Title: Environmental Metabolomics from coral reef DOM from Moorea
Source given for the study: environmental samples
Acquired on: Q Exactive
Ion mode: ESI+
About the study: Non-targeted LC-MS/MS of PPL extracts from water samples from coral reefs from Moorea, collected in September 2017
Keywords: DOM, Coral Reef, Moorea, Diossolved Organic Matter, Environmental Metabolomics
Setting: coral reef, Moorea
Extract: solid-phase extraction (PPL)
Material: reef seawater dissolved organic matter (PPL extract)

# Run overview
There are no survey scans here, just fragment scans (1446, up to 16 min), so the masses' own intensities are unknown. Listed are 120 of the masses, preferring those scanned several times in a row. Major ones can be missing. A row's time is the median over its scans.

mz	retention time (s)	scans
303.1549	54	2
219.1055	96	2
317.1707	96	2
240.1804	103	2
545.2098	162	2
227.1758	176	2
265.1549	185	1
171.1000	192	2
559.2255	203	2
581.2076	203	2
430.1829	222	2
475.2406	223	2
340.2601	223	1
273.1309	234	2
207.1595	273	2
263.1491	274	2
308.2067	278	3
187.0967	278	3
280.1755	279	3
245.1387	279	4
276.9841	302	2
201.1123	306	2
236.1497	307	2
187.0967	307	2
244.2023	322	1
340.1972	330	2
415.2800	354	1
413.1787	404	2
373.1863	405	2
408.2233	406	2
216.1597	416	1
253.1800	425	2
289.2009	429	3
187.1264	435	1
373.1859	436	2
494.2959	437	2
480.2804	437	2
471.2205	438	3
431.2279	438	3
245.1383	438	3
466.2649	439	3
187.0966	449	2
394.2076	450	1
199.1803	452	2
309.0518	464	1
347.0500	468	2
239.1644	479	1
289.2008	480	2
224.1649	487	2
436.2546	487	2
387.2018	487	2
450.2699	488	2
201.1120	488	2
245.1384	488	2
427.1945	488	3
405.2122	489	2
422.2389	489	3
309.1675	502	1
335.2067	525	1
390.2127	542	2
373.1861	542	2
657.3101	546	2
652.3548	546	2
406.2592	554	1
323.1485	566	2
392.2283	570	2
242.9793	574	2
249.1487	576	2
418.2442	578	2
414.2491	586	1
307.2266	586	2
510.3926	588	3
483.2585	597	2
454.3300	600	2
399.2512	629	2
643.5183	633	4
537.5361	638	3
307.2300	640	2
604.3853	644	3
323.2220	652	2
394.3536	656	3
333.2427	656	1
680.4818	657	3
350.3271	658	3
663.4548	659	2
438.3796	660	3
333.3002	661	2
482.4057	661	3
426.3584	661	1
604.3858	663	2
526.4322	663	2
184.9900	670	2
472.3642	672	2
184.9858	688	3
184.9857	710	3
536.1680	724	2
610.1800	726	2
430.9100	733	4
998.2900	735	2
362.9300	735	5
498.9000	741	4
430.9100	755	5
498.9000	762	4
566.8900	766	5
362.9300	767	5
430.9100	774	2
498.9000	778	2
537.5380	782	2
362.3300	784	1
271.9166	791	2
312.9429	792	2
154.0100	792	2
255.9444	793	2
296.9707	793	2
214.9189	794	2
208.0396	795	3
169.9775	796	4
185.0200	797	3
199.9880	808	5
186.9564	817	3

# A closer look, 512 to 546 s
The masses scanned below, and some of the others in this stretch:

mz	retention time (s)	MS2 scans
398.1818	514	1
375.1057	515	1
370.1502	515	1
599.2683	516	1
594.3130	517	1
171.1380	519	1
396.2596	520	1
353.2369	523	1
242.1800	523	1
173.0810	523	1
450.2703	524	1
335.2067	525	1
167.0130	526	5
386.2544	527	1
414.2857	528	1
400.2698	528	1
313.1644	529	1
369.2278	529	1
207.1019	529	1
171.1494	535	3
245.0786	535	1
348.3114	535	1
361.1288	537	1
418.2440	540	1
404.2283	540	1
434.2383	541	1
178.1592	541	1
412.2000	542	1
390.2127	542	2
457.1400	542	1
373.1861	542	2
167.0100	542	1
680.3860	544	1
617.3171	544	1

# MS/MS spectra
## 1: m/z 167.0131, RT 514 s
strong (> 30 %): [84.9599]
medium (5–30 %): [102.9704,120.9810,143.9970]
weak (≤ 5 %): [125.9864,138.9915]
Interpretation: Likely inorganic or metal-containing ion.

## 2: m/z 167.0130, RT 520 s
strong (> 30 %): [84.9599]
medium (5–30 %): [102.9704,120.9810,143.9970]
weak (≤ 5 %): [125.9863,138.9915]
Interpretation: Likely inorganic or metal-containing ion.

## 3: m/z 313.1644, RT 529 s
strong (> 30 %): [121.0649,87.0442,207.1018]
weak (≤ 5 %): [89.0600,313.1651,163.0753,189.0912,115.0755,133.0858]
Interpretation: Ion C16H25O6+, likely [M+H]+ of C16H24O6; structure open.
Peak assignments:
  87.0442 = C4H7O2+
  121.0649 = C8H9O+
  207.1018 = C12H15O3+
  313.1651 = C16H25O6+ precursor
Chance of each structure for C16H24O6 [M+H]+:
  0.16 COc1ccc(CCC(=O)OCCOCCOCCO)cc1 (in silico)
  0.84 other

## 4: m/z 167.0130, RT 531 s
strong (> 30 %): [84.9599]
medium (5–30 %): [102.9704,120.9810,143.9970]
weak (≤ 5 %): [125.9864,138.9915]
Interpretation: Likely inorganic or metal-containing ion.

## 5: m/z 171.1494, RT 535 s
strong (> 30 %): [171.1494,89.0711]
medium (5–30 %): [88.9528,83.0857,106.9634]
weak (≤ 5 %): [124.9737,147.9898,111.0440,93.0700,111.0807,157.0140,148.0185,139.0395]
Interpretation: Ion C9H19N2O+, likely [M+H]+ of C9H18N2O; structure open.
Peak assignments:
  83.0857 = C6H11+ (C3H8N2O lost)
  89.0711 = C3H9N2O+ (C6H10 lost)
  171.1494 = C9H19N2O+ precursor

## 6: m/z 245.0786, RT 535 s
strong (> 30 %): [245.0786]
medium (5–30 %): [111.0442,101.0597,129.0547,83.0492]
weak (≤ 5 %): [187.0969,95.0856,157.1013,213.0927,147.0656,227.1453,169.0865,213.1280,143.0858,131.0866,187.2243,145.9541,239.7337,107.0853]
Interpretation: Ion formula probably C12H14NaO4+.
Peak assignments:
  83.0492 = C5H7O+
  95.0856 = C7H11+
  101.0597 = C5H9O2+
  107.0853 = C8H11+
  111.0442 = C6H7O2+
  129.0547 = C6H9O3+
  131.0866 = C10H11+
  143.0858 = C11H11+
  147.0656 = C6H11O4+ (C6H3Na lost)
  169.0865 = C9H13O3+ (C3HNaO lost)
  245.0786 = C12H14NaO4+ precursor
Chance of each structure for C12H14O4 [M+Na]+:
  0.14 2-Valeryloxybenzoic acid, CCCCC(=O)Oc1ccccc1C(=O)O
  0.86 other

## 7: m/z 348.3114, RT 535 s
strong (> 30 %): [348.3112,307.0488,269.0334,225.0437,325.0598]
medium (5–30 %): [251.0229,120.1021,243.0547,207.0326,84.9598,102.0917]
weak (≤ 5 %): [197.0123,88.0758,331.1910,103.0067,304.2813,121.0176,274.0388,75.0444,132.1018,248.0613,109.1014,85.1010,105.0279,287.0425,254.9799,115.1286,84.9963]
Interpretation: Ion formula probably C19H42NO4+. A better scan would help confirm this. Much of the strong signal is not assigned to this ion.

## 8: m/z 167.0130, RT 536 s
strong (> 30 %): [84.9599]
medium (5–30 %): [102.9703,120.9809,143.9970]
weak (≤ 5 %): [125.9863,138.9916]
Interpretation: Likely inorganic or metal-containing ion.

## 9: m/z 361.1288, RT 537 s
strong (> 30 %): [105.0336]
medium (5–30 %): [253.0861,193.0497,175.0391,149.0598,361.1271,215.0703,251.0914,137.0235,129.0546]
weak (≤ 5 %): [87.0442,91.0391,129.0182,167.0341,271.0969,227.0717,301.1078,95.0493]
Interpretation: Ion C19H21O7+, likely [M+H]+ of C19H20O7; structure open.
Peak assignments:
  87.0442 = C4H7O2+
  105.0336 = C7H5O+
  129.0546 = C6H9O3+
  137.0235 = C7H5O3+
  149.0598 = C9H9O2+
  175.0391 = C10H7O3+
  193.0497 = C10H9O4+
  215.0703 = C13H11O3+
  251.0914 = C13H15O5+
  253.0861 = C16H13O3+
  361.1271 = C19H21O7+ precursor

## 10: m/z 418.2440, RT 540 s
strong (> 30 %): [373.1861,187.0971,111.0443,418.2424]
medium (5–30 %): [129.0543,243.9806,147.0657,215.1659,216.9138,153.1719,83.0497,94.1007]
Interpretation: Ion C20H36NO8+, likely [M+NH4]+ of C20H32O8; structure open. A better scan would help confirm this.
Peak assignments:
  83.0497 = C5H7O+
  111.0443 = C6H7O2+
  129.0543 = C6H9O3+
  147.0657 = C6H11O4+
  187.0971 = C9H15O4+
  373.1861 = C18H29O8+ (C2H7N lost)
  418.2424 = C20H36NO8+ precursor

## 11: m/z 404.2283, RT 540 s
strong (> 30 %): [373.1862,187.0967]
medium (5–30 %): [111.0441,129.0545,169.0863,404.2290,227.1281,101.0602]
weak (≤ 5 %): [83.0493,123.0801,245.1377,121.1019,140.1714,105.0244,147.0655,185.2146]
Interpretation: Ion formula probably C19H34NO8+.
Peak assignments:
  101.0602 = C5H9O2+
  111.0441 = C6H7O2+
  129.0545 = C6H9O3+
  169.0863 = C9H13O3+
  187.0967 = C9H15O4+
  227.1281 = C12H19O4+
  373.1862 = C18H29O8+ (CH5N lost)
  404.2290 = C19H34NO8+ precursor

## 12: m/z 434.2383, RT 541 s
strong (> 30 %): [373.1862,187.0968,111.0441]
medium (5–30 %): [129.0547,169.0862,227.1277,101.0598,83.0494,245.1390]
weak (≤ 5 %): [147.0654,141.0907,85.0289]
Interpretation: Ion C20H36NO9+, likely [M+NH4]+ of C20H32O9; structure open. A better scan would help confirm this.
Peak assignments:
  83.0494 = C5H7O+
  101.0598 = C5H9O2+
  111.0441 = C6H7O2+
  129.0547 = C6H9O3+
  169.0862 = C9H13O3+
  187.0968 = C9H15O4+
  227.1277 = C12H19O4+
  245.1390 = C12H21O5+
  373.1862 = C18H29O8+ (C2H7NO lost)
Chance of each structure for C20H32O9 [M+NH4]+:
  0.11 O=C1CCCCC(=O)OCCOCCOC(=O)CCCCC(=O)OCCCCO1 (in silico)
  0.89 other

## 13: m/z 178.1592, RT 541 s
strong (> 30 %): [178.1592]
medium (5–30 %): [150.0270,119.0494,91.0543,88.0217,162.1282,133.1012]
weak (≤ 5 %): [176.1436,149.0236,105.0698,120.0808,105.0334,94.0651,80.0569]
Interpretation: Composition C12H20N+; not identified further. A better scan would help confirm this.

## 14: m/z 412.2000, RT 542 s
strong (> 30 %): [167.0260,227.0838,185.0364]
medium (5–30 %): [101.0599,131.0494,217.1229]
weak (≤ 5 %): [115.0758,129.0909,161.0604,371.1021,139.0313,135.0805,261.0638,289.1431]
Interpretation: Ion formula probably C20H31ClN3O4+.
Peak assignments:
  101.0599 = C5H9O2+
  131.0494 = C9H7O+
  167.0260 = C9H8ClO+
  185.0364 = C9H10ClO2+
  217.1229 = C14H17O2+
  227.0838 = C12H16ClO2+

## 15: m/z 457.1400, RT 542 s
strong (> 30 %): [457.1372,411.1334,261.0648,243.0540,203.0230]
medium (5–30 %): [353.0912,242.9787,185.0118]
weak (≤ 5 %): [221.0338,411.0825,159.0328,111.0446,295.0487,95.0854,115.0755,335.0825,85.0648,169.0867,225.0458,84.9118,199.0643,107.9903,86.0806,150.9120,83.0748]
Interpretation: Ranked ion formulas (unconfirmed): C18H25N4O8S+ 0.26. Losses from the precursor: CH2O2 to 411.1334. Fragments with one fitting formula: 111.0446 C6H7O2+.

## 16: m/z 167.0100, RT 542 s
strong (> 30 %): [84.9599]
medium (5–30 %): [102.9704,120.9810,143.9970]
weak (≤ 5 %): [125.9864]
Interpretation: Reads as calcium adduct ion (CaC3H8N2O2Na+).

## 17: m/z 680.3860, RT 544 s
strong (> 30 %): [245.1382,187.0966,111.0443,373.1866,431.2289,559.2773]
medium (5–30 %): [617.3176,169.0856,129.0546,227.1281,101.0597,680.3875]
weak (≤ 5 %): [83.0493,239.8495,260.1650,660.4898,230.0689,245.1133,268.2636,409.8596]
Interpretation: Fragments with one fitting formula: 129.0546 C6H9O3+, 111.0443 C6H7O2+, 101.0597 C5H9O2+.

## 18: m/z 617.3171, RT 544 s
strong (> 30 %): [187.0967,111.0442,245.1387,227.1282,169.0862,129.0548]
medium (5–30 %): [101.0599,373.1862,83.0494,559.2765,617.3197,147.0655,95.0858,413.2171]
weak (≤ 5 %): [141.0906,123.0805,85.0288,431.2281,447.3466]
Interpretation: Composition C30H49O13+; not identified further.
Peak assignments:
  83.0494 = C5H7O+
  85.0288 = C4H5O2+
  95.0858 = C7H11+
  101.0599 = C5H9O2+
  111.0442 = C6H7O2+
  123.0805 = C8H11O+
  129.0548 = C6H9O3+
  141.0906 = C8H13O2+
  147.0655 = C6H11O4+
  169.0862 = C9H13O3+
  187.0967 = C9H15O4+
  227.1282 = C12H19O4+
  245.1387 = C12H21O5+
  373.1862 = C18H29O8+
  413.2171 = C21H33O8+
  431.2281 = C21H35O9+
  559.2765 = C27H43O12+ (C3H6O lost)
  617.3197 = C30H49O13+ precursor

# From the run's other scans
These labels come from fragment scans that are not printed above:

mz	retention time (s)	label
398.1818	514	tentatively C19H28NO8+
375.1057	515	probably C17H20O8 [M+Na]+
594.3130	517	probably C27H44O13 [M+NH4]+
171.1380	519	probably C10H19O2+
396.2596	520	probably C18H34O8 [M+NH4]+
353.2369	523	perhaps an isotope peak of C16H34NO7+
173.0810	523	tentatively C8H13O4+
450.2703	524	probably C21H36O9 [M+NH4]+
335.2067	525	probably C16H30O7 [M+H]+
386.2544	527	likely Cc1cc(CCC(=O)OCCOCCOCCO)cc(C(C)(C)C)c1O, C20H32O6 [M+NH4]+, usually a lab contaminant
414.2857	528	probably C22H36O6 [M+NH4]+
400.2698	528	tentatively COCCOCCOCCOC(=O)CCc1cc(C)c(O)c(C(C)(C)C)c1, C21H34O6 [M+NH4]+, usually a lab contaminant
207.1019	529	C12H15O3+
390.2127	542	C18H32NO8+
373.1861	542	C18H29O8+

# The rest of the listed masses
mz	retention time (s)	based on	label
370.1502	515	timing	probably [M+NH4]+ of the molecule that gives 375.1057 (C17H20O8)
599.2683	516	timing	probably [M+Na]+ of the molecule that gives 594.3130 (C27H44O13)
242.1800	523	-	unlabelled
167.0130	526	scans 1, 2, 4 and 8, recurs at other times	probably an inorganic or metal-containing ion (perhaps background, or a peak's tail)
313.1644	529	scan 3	probably C16H24O6 [M+H]+
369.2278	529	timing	probably [M+H]+ of the molecule that gives 386.2544 (likely Cc1cc(CCC(=O)OCCOCCOCCO)cc(C(C)(C)C)c1O), usually a lab contaminant
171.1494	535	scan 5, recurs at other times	probably C9H18N2O [M+H]+ (perhaps background, or a peak's tail)
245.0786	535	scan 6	tentatively C12H14NaO4+
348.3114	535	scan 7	tentatively C19H42NO4+ (the spectrum may be mixed)
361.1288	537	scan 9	probably C19H20O7 [M+H]+
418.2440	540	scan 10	probably C20H32O8 [M+NH4]+
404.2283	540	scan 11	tentatively C19H34NO8+
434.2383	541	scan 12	probably C20H32O9 [M+NH4]+
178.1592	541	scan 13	probably C12H20N+
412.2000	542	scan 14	tentatively C20H31ClN3O4+
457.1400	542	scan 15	unlabelled
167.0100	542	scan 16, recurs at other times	probably a calcium adduct ion (perhaps background, or a peak's tail)
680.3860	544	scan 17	unlabelled
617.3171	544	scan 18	C30H49O13+

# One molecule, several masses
- At 515 s, 2 masses probably come from one molecule, C17H20O8: 375.1057 [M+Na]+ and 370.1502 [M+NH4]+.
- At 517 s, 2 masses probably come from one molecule, C27H44O13: 594.3130 [M+NH4]+ and 599.2683 [M+Na]+.
- At 527 s, 2 masses probably come from one molecule, likely Cc1cc(CCC(=O)OCCOCCOCCO)cc(C(C)(C)C)c1O (C20H32O6), usually a lab contaminant: 386.2544 [M+NH4]+ and 369.2278 [M+H]+.